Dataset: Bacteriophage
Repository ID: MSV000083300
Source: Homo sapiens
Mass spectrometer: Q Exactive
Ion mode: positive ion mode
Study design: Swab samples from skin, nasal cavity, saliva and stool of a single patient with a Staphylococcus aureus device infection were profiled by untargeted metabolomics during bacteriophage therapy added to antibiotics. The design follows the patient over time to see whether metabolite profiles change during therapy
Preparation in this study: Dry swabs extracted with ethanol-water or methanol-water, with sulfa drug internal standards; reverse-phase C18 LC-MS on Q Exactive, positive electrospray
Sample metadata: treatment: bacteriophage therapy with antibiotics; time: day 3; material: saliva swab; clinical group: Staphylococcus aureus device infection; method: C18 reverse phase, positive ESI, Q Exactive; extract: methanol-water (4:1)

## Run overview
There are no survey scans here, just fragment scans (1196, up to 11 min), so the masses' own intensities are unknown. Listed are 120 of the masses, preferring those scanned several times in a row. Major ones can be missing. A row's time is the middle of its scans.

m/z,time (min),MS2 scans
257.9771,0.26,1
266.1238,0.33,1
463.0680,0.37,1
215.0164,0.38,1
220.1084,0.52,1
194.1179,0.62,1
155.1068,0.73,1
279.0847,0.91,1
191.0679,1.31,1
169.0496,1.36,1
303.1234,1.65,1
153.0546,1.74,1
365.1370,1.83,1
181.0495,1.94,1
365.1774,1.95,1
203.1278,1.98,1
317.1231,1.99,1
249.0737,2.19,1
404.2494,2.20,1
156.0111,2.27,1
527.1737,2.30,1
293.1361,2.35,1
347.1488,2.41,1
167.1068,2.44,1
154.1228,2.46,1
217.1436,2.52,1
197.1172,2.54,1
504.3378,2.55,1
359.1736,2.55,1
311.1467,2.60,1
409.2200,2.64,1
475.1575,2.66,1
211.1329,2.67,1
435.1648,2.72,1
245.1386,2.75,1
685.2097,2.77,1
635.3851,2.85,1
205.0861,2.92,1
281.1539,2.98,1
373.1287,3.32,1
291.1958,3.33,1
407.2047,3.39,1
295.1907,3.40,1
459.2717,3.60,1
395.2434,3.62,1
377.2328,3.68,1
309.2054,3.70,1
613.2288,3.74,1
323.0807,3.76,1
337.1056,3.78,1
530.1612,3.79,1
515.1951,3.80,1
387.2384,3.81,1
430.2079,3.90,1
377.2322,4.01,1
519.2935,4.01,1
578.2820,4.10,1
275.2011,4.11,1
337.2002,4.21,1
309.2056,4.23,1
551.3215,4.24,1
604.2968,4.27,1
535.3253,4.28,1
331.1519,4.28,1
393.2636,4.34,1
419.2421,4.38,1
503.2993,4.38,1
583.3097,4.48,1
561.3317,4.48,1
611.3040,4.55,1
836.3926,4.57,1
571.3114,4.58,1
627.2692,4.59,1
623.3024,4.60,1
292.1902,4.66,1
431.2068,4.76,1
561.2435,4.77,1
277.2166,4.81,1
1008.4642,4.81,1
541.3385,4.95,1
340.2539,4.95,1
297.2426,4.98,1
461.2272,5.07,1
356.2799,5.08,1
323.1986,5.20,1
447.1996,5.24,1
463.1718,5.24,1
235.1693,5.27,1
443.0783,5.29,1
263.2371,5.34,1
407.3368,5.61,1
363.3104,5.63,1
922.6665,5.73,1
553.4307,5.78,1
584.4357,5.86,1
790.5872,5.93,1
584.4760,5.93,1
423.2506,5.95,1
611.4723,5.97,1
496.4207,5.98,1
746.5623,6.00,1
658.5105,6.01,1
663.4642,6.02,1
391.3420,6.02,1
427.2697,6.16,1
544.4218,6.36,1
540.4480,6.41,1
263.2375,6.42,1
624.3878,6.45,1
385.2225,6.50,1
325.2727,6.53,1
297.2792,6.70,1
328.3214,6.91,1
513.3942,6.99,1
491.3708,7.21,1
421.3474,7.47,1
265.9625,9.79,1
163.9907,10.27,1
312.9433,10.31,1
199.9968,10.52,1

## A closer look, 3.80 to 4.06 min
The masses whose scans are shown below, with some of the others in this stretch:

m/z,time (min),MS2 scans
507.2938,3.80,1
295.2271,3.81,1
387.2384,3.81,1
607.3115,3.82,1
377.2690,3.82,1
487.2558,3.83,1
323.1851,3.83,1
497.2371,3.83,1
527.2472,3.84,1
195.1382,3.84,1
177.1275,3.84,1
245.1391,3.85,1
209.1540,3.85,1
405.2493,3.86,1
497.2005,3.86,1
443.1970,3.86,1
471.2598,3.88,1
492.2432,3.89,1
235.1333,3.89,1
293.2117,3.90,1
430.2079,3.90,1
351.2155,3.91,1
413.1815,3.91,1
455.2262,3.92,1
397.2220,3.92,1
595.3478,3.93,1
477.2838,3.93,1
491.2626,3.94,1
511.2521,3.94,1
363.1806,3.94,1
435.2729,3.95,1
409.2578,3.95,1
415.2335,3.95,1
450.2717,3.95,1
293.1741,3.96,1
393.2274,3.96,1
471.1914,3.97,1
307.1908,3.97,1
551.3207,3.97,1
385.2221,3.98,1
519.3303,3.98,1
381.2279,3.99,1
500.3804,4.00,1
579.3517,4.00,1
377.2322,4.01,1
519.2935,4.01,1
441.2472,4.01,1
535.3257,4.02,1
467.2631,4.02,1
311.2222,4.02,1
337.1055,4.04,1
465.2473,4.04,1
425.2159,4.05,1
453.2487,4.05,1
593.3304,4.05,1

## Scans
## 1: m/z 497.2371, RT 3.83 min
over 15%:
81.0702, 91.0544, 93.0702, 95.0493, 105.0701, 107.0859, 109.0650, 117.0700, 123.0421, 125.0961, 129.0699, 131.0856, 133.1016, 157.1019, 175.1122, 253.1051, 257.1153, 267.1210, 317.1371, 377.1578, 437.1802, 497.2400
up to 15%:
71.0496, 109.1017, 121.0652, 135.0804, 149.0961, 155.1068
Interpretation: Fragments with one fitting formula: 157.1019 C12H13+, 155.1068 C9H15O2+, 149.0961 C10H13O+, 135.0804 C9H11O+, 133.1016 C10H13+, 131.0856 C10H11+, 129.0699 C10H9+, 125.0961 C8H13O+, 121.0652 C8H9O+, 117.0700 C9H9+, 109.1017 C8H13+, 109.0650 C7H9O+, 107.0859 C8H11+, 105.0701 C8H9+, 95.0493 C6H7O+, 93.0702 C7H9+, 91.0544 C7H7+, 81.0702 C6H9+, 71.0496 C4H7O+. Possible markers: 91.0544 (benzyl or tropylium). Formula candidates: C24H34N4NaO6+, score 0.08. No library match.

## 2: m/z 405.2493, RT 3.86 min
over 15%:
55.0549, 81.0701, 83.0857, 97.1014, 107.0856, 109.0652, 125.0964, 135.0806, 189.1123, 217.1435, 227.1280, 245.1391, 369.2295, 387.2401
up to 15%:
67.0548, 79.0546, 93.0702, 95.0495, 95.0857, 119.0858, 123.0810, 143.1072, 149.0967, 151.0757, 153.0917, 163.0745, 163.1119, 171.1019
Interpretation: Tentative composition C20H37O8+.
Annotated peaks: 55.0549 C4H7+; 67.0548 C5H7+; 79.0546 C6H7+; 81.0701 C6H9+; 83.0857 C6H11+; 93.0702 C7H9+; 95.0495 C6H7O+; 95.0857 C7H11+; 97.1014 C7H13+; 107.0856 C8H11+; 109.0652 C7H9O+; 119.0858 C9H11+; 123.0810 C8H11O+; 125.0964 C8H13O+; 135.0806 C9H11O+; 143.1072 C8H15O2+; 149.0967 C10H13O+; 151.0757 C9H11O2+; 153.0917 C9H13O2+; 163.1119 C11H15O+; 171.1019 C9H15O3+; 189.1123 C9H17O4+; 217.1435 C11H21O4+; 227.1280 C12H19O4+; 245.1391 C12H21O5+

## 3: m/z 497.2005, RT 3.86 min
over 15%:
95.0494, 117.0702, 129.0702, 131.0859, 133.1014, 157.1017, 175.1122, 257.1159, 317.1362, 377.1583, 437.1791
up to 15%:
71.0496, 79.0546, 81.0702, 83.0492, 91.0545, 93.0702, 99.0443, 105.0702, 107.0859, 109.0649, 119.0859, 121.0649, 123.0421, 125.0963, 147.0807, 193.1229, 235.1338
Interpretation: Neutral losses: C2H4O2 to 437.1791, C6H12O6 to 317.1362. Fragments with one fitting formula: 157.1017 C12H13+, 133.1014 C10H13+, 131.0859 C10H11+, 129.0702 C10H9+, 125.0963 C8H13O+, 121.0649 C8H9O+, 119.0859 C9H11+, 117.0702 C9H9+, 109.0649 C7H9O+, 107.0859 C8H11+, 105.0702 C8H9+, 99.0443 C5H7O2+, 95.0494 C6H7O+, 93.0702 C7H9+, 91.0545 C7H7+, 83.0492 C5H7O+, 81.0702 C6H9+, 79.0546 C6H7+, 71.0496 C4H7O+. Formula candidates: C22H34NaO11+, score 0.21. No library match.

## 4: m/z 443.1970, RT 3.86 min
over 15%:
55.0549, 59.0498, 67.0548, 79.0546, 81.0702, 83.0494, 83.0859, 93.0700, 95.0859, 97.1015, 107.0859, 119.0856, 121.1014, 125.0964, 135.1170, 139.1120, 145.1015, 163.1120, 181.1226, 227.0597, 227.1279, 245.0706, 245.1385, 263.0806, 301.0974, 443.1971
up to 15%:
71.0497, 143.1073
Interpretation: Fragments with one fitting formula: 163.1120 C11H15O+, 145.1015 C11H13+, 143.1073 C8H15O2+, 139.1120 C9H15O+, 135.1170 C10H15+, 125.0964 C8H13O+, 121.1014 C9H13+, 119.0856 C9H11+, 107.0859 C8H11+, 97.1015 C7H13+, 95.0859 C7H11+, 93.0700 C7H9+, 83.0859 C6H11+, 83.0494 C5H7O+, 81.0702 C6H9+, 79.0546 C6H7+, 71.0497 C4H7O+, 67.0548 C5H7+, 59.0498 C3H7O+. No formula scored well. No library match.

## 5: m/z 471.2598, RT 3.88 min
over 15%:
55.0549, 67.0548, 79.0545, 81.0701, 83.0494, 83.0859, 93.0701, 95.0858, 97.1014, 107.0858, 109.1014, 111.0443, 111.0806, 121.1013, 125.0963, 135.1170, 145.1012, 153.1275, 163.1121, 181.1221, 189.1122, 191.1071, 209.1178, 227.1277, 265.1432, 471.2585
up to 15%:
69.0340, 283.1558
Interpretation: Tentative composition C24H39O9+.
Annotated peaks: 55.0549 C4H7+; 67.0548 C5H7+; 69.0340 C4H5O+; 79.0545 C6H7+; 81.0701 C6H9+; 83.0494 C5H7O+; 83.0859 C6H11+; 93.0701 C7H9+; 95.0858 C7H11+; 97.1014 C7H13+; 107.0858 C8H11+; 109.1014 C8H13+; 111.0443 C6H7O2+; 111.0806 C7H11O+; 121.1013 C9H13+; 125.0963 C8H13O+; 135.1170 C10H15+; 145.1012 C11H13+; 153.1275 C10H17O+; 163.1121 C11H15O+; 181.1221 C11H17O2+; 189.1122 C9H17O4+; 191.1071 C12H15O2+; 209.1178 C12H17O3+; 227.1277 C12H19O4+; 265.1432 C15H21O4+; 471.2585 C24H39O9+ precursor

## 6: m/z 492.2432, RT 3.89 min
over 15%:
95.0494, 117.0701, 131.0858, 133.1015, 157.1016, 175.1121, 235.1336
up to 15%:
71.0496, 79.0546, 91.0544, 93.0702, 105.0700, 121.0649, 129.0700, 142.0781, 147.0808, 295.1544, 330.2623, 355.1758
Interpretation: C22H38NO11+; most likely C22H34O11 as [M+NH4]+. No structure assigned.
Annotated peaks: 71.0496 C4H7O+; 79.0546 C6H7+; 91.0544 C7H7+; 93.0702 C7H9+; 95.0494 C6H7O+; 105.0700 C8H9+; 117.0701 C9H9+; 121.0649 C8H9O+; 129.0700 C10H9+; 131.0858 C10H11+; 133.1015 C10H13+; 147.0808 C10H11O+; 157.1016 C12H13+; 175.1121 C12H15O+; 235.1336 C14H19O3+; 295.1544 C16H23O5+; 355.1758 C18H27O7+

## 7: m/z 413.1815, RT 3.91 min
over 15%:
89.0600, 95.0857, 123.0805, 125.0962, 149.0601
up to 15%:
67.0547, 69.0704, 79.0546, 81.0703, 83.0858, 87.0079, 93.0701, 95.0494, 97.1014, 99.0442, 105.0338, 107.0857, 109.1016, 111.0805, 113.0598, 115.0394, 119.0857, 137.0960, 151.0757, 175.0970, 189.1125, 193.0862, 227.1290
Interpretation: C20H29O9+; most likely C20H28O9 as [M+H]+. No structure assigned. This scan alone may not settle the call.
Annotated peaks: 67.0547 C5H7+; 69.0704 C5H9+; 79.0546 C6H7+; 81.0703 C6H9+; 83.0858 C6H11+; 87.0079 C3H3O3+; 89.0600 C4H9O2+; 93.0701 C7H9+; 95.0494 C6H7O+; 95.0857 C7H11+; 97.1014 C7H13+; 99.0442 C5H7O2+; 105.0338 C7H5O+; 107.0857 C8H11+; 109.1016 C8H13+; 111.0805 C7H11O+; 113.0598 C6H9O2+; 115.0394 C5H7O3+; 119.0857 C9H11+; 123.0805 C8H11O+; 125.0962 C8H13O+; 137.0960 C9H13O+; 149.0601 C9H9O2+; 151.0757 C9H11O2+; 175.0970 C8H15O4+; 189.1125 C9H17O4+; 193.0862 C11H13O3+; 227.1290 C12H19O4+

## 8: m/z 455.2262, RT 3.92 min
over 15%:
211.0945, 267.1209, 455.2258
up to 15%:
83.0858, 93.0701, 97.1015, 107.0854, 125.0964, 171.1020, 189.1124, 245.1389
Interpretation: Tentative composition C21H36NaO9+.
Annotated peaks: 83.0858 C6H11+; 93.0701 C7H9+; 97.1015 C7H13+; 107.0854 C8H11+; 125.0964 C8H13O+; 171.1020 C9H15O3+; 189.1124 C9H17O4+; 211.0945 C9H16NaO4+; 245.1389 C12H21O5+; 267.1209 C12H20NaO5+; 455.2258 C21H36NaO9+ precursor

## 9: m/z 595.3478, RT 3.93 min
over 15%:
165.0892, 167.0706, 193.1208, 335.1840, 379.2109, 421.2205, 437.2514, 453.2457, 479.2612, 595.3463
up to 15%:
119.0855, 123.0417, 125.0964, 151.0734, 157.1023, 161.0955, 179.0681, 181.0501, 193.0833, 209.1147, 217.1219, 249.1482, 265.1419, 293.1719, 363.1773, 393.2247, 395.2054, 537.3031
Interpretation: Fragments with one fitting formula: 167.0706 C9H11O3+, 125.0964 C8H13O+, 119.0855 C9H11+. No formula scored well. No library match.

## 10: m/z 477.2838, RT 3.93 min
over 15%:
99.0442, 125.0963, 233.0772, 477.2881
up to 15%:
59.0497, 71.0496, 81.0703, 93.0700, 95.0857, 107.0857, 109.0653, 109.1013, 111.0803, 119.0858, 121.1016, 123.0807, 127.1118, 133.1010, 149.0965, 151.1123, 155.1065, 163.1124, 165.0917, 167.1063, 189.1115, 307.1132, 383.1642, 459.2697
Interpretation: Fragments with one fitting formula: 165.0917 C10H13O2+, 163.1124 C11H15O+, 155.1065 C9H15O2+, 151.1123 C10H15O+, 149.0965 C10H13O+, 133.1010 C10H13+, 127.1118 C8H15O+, 125.0963 C8H13O+, 123.0807 C8H11O+, 121.1016 C9H13+, 119.0858 C9H11+, 111.0803 C7H11O+, 109.1013 C8H13+, 109.0653 C7H9O+, 107.0857 C8H11+, 99.0442 C5H7O2+, 95.0857 C7H11+, 93.0700 C7H9+, 81.0703 C6H9+, 71.0496 C4H7O+, 59.0497 C3H7O+. No formula scored well. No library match.

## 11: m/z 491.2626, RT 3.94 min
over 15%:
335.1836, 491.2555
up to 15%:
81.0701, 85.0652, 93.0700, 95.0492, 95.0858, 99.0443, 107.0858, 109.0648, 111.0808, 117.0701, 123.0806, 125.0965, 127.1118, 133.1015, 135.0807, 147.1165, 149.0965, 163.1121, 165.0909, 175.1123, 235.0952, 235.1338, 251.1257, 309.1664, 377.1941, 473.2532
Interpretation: Fragments with one fitting formula: 163.1121 C11H15O+, 149.0965 C10H13O+, 147.1165 C11H15+, 135.0807 C9H11O+, 133.1015 C10H13+, 127.1118 C8H15O+, 125.0965 C8H13O+, 123.0806 C8H11O+, 117.0701 C9H9+, 111.0808 C7H11O+, 109.0648 C7H9O+, 107.0858 C8H11+, 99.0443 C5H7O2+, 95.0858 C7H11+, 95.0492 C6H7O+, 93.0700 C7H9+, 85.0652 C5H9O+, 81.0701 C6H9+. Formula candidates: C25H40NaO8+, score 0.12. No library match.

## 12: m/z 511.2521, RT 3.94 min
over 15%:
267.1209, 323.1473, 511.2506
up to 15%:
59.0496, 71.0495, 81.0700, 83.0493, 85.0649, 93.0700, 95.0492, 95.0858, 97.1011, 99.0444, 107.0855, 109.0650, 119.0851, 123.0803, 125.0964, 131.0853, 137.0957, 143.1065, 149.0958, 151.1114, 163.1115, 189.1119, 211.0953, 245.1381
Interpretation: Tentative composition C24H40NaO10+.
Annotated peaks: 59.0496 C3H7O+; 71.0495 C4H7O+; 81.0700 C6H9+; 83.0493 C5H7O+; 85.0649 C5H9O+; 93.0700 C7H9+; 95.0492 C6H7O+; 95.0858 C7H11+; 97.1011 C7H13+; 99.0444 C5H7O2+; 107.0855 C8H11+; 109.0650 C7H9O+; 119.0851 C9H11+; 123.0803 C8H11O+; 125.0964 C8H13O+; 131.0853 C10H11+; 137.0957 C9H13O+; 143.1065 C8H15O2+; 149.0958 C10H13O+; 151.1114 C10H15O+; 163.1115 C11H15O+; 189.1119 C9H17O4+; 211.0953 C9H16NaO4+; 245.1381 C12H21O5+; 267.1209 C12H20NaO5+; 323.1473 C15H24NaO6+; 511.2506 C24H40NaO10+ precursor

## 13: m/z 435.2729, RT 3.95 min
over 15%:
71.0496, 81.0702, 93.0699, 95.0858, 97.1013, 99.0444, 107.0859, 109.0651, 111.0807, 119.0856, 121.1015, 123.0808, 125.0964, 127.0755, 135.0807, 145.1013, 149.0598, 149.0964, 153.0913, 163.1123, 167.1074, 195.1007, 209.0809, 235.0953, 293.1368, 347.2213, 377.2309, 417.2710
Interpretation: Fragments with one fitting formula: 167.1074 C10H15O2+, 163.1123 C11H15O+, 153.0913 C9H13O2+, 149.0964 C10H13O+, 145.1013 C11H13+, 135.0807 C9H11O+, 127.0755 C7H11O2+, 125.0964 C8H13O+, 123.0808 C8H11O+, 121.1015 C9H13+, 119.0856 C9H11+, 111.0807 C7H11O+, 109.0651 C7H9O+, 107.0859 C8H11+, 99.0444 C5H7O2+, 97.1013 C7H13+, 95.0858 C7H11+, 93.0699 C7H9+, 81.0702 C6H9+, 71.0496 C4H7O+. No formula scored well. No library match.

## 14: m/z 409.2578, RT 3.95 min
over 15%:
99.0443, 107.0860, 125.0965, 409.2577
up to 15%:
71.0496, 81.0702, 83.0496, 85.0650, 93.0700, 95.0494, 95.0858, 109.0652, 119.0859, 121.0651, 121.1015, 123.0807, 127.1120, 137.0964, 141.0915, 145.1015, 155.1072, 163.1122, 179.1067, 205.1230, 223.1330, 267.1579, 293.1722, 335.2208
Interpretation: Formula candidates: C23H37O6+, score 0.80. Under C23H37O6+: fragment formulas: 223.1330 C13H19O3+, 205.1230 C13H17O2+, 179.1067 C11H15O2+, 163.1122 C11H15O+, 155.1072 C9H15O2+, 145.1015 C11H13+, 141.0915 C8H13O2+, 137.0964 C9H13O+, 127.1120 C8H15O+, 125.0965 C8H13O+, 123.0807 C8H11O+, 121.1015 C9H13+, 121.0651 C8H9O+, 119.0859 C9H11+, 109.0652 C7H9O+, 107.0860 C8H11+, 99.0443 C5H7O2+, 95.0858 C7H11+, 95.0494 C6H7O+, 93.0700 C7H9+, 85.0650 C5H9O+, 83.0496 C5H7O+, 81.0702 C6H9+, 71.0496 C4H7O+. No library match.

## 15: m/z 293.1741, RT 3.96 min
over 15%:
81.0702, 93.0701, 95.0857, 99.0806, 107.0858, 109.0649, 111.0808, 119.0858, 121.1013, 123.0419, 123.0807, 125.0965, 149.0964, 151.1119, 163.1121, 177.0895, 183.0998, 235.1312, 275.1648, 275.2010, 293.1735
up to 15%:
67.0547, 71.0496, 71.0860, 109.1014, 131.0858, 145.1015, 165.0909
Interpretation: The ion is C17H25O4+. This scan alone may not settle the call.
Annotated peaks: 67.0547 C5H7+; 71.0496 C4H7O+; 71.0860 C5H11+; 81.0702 C6H9+; 93.0701 C7H9+; 95.0857 C7H11+; 99.0806 C6H11O+; 107.0858 C8H11+; 109.0649 C7H9O+; 109.1014 C8H13+; 111.0808 C7H11O+; 119.0858 C9H11+; 121.1013 C9H13+; 123.0807 C8H11O+; 125.0965 C8H13O+; 131.0858 C10H11+; 145.1015 C11H13+; 149.0964 C10H13O+; 151.1119 C10H15O+; 163.1121 C11H15O+; 165.0909 C10H13O2+; 275.1648 C17H23O3+; 293.1735 C17H25O4+ precursor

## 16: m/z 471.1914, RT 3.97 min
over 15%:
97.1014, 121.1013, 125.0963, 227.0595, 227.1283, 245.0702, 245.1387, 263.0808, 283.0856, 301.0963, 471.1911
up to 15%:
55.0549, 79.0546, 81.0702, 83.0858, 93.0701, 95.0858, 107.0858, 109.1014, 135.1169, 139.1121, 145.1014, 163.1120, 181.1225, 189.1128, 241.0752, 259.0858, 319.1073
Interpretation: Fragments with one fitting formula: 163.1120 C11H15O+, 145.1014 C11H13+, 139.1121 C9H15O+, 135.1169 C10H15+, 125.0963 C8H13O+, 121.1013 C9H13+, 107.0858 C8H11+, 97.1014 C7H13+, 95.0858 C7H11+, 93.0701 C7H9+, 83.0858 C6H11+, 81.0702 C6H9+, 79.0546 C6H7+, 55.0549 C4H7+. Formula candidates: C19H37O9P2+, score 0.24; C20H31N4O7S+, score 0.09. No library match.

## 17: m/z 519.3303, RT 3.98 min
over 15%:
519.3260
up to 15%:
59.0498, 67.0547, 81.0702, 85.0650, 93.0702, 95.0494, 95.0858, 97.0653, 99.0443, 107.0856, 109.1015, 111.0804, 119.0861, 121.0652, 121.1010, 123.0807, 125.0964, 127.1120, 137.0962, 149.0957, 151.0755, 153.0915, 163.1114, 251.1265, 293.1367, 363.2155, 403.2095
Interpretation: Fragments with one fitting formula: 153.0915 C9H13O2+, 137.0962 C9H13O+, 127.1120 C8H15O+, 125.0964 C8H13O+, 123.0807 C8H11O+, 121.1010 C9H13+, 121.0652 C8H9O+, 119.0861 C9H11+, 111.0804 C7H11O+, 109.1015 C8H13+, 107.0856 C8H11+, 99.0443 C5H7O2+, 97.0653 C6H9O+, 95.0858 C7H11+, 95.0494 C6H7O+, 93.0702 C7H9+, 85.0650 C5H9O+, 81.0702 C6H9+, 67.0547 C5H7+, 59.0498 C3H7O+. Formula candidates: C28H48NaO7+, score 0.34. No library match.

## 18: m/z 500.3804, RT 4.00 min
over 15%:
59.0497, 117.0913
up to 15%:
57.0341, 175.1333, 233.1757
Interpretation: Likely PPG (8), CC(O)COC(C)COC(C)COC(C)COC(C)COC(C)COC(C)COC(C)CO (C24H50O9, [M+NH4]+). Likely class: Organooxygen compounds.
Candidates for C24H50O9 [M+NH4]+, with the chance of each: 72% PPG (8), CC(O)COC(C)COC(C)COC(C)COC(C)COC(C)COC(C)COC(C)CO; 6% CC(O)COC(C)COC(C)COC(C)COCC(C)OCC(C)OCC(C)OCC(C)O; 22% none of these
Annotated peaks: 57.0341 C3H5O+; 59.0497 C3H7O+; 117.0913 C6H13O2+; 175.1333 C9H19O3+; 233.1757 C12H25O4+

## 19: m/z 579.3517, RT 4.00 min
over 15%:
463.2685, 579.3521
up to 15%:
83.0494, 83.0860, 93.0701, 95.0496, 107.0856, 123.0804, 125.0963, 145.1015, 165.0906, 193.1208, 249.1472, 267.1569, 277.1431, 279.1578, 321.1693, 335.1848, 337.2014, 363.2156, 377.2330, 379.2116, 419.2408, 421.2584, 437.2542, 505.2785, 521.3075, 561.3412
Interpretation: Neutral losses: H2O to 561.3412. Fragments with one fitting formula: 145.1015 C11H13+, 125.0963 C8H13O+, 123.0804 C8H11O+, 107.0856 C8H11+, 95.0496 C6H7O+, 93.0701 C7H9+, 83.0860 C6H11+, 83.0494 C5H7O+. Formula candidates: C30H52NaO9+, score 0.39. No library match.

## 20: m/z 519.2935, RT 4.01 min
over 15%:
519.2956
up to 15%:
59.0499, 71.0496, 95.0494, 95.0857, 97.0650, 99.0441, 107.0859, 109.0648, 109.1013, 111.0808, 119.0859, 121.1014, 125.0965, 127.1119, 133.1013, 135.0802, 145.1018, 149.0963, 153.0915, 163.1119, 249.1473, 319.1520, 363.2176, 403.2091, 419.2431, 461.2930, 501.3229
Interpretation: Tentative composition C27H44NaO8+.
Annotated peaks: 59.0499 C3H7O+; 71.0496 C4H7O+; 95.0494 C6H7O+; 95.0857 C7H11+; 97.0650 C6H9O+; 99.0441 C5H7O2+; 107.0859 C8H11+; 109.0648 C7H9O+; 109.1013 C8H13+; 111.0808 C7H11O+; 119.0859 C9H11+; 121.1014 C9H13+; 125.0965 C8H13O+; 127.1119 C8H15O+; 133.1013 C10H13+; 135.0802 C9H11O+; 145.1018 C11H13+; 149.0963 C10H13O+; 153.0915 C9H13O2+; 163.1119 C11H15O+; 249.1473 C13H22NaO3+; 319.1520 C16H24NaO5+; 363.2176 C21H31O5+; 403.2091 C21H32NaO6+; 419.2431 C24H35O6+; 519.2956 C27H44NaO8+ precursor

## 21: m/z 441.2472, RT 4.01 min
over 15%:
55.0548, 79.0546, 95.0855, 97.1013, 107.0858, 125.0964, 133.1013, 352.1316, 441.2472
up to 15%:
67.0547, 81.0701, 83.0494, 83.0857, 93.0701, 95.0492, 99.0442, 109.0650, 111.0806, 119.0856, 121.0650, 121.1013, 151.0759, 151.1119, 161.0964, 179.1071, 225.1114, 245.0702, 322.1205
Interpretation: Fragments with one fitting formula: 151.1119 C10H15O+, 151.0759 C9H11O2+, 133.1013 C10H13+, 125.0964 C8H13O+, 121.1013 C9H13+, 121.0650 C8H9O+, 119.0856 C9H11+, 111.0806 C7H11O+, 109.0650 C7H9O+, 107.0858 C8H11+, 99.0442 C5H7O2+, 97.1013 C7H13+, 95.0855 C7H11+, 95.0492 C6H7O+, 93.0701 C7H9+, 83.0857 C6H11+, 83.0494 C5H7O+, 81.0701 C6H9+, 79.0546 C6H7+, 67.0547 C5H7+, 55.0548 C4H7+. Formula candidates: C23H37O8+, score 0.10. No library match. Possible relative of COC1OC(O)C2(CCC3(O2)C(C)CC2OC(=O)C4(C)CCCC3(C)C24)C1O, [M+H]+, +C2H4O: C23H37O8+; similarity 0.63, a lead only.

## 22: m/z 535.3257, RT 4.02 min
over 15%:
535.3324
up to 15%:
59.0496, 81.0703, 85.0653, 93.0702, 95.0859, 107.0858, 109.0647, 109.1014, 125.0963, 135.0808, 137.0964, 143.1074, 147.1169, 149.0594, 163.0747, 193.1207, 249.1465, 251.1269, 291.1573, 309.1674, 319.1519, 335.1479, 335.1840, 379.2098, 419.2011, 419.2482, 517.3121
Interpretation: Fragments with one fitting formula: 147.1169 C11H15+, 137.0964 C9H13O+, 135.0808 C9H11O+, 125.0963 C8H13O+, 109.1014 C8H13+, 109.0647 C7H9O+, 107.0858 C8H11+, 95.0859 C7H11+, 93.0702 C7H9+, 85.0653 C5H9O+, 81.0703 C6H9+, 59.0496 C3H7O+. Formula candidates: C29H44N4NaO4+, score 0.09. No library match.

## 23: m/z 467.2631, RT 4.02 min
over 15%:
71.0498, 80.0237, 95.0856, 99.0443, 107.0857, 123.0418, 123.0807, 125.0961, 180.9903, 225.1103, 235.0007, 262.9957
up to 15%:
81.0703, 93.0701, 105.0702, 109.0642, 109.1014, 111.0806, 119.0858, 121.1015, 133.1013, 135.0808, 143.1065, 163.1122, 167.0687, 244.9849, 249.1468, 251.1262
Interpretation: Tentative composition C23H40NaO8+. This ion alone may not settle the call.
Annotated peaks: 71.0498 C4H7O+; 81.0703 C6H9+; 93.0701 C7H9+; 95.0856 C7H11+; 99.0443 C5H7O2+; 105.0702 C8H9+; 107.0857 C8H11+; 109.0642 C7H9O+; 109.1014 C8H13+; 111.0806 C7H11O+; 119.0858 C9H11+; 121.1015 C9H13+; 123.0418 C5H8NaO2+; 123.0807 C8H11O+; 125.0961 C8H13O+; 133.1013 C10H13+; 135.0808 C9H11O+; 143.1065 C8H15O2+; 163.1122 C11H15O+; 167.0687 C7H12NaO3+; 225.1103 C10H18NaO4+; 249.1468 C13H22NaO3+; 251.1262 C12H20NaO4+

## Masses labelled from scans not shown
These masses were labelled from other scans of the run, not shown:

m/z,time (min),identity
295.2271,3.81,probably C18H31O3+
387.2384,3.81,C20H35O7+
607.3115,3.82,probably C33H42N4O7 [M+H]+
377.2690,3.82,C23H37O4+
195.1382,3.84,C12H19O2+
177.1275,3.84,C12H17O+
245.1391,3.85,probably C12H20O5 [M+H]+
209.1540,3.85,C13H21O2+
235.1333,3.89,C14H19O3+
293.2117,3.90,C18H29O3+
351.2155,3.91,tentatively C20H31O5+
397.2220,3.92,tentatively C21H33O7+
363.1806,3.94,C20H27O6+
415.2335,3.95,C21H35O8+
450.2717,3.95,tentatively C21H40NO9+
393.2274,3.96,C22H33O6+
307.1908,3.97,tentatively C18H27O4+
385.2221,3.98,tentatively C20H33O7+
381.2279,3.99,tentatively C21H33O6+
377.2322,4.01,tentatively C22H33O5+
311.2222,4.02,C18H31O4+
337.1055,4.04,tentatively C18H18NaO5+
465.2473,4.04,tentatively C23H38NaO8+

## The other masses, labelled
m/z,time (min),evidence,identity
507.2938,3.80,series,"likely a PEG-type polymer or detergent, one of a series with steps of C2H4O"
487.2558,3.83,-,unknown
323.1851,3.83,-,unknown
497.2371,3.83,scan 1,unknown
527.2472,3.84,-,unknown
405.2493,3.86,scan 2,tentatively C20H37O8+
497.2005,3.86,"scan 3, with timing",probably [M+Na]+ of the molecule that gives 492.2432 (C22H34O11)
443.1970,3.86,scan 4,unknown
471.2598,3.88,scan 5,tentatively C24H39O9+
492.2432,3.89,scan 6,probably C22H34O11 [M+NH4]+
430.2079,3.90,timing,probably [M+NH4]+ of the molecule that gives 413.1815 (C20H28O9)
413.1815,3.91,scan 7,probably C20H28O9 [M+H]+
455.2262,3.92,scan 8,tentatively C21H36NaO9+
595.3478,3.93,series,"likely a PEG-type polymer or detergent, one of a series with steps of C2H4O"
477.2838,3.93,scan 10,unknown
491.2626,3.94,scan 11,unknown
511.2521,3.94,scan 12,tentatively C24H40NaO10+
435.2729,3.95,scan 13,unknown
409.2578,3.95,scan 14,unknown
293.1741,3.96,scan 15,probably C17H25O4+
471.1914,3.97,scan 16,unknown
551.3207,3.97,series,"likely a PEG-type polymer or detergent, one of a series with steps of C2H4O"
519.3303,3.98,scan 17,unknown
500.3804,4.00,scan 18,"likely PPG (8), C24H50O9 [M+NH4]+, usually a lab contaminant"
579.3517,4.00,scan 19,unknown
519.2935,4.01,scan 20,tentatively C27H44NaO8+
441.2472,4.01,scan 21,unknown
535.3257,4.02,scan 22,unknown
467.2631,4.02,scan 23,tentatively C23H40NaO8+
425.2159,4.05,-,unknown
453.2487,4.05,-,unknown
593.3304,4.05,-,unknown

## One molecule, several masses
- At 3.89 min, 2 masses probably come from one molecule, C22H34O11: 492.2432 [M+NH4]+ and 497.2005 [M+Na]+.
- At 3.91 min, 2 masses probably come from one molecule, C20H28O9: 413.1815 [M+H]+ and 430.2079 [M+NH4]+.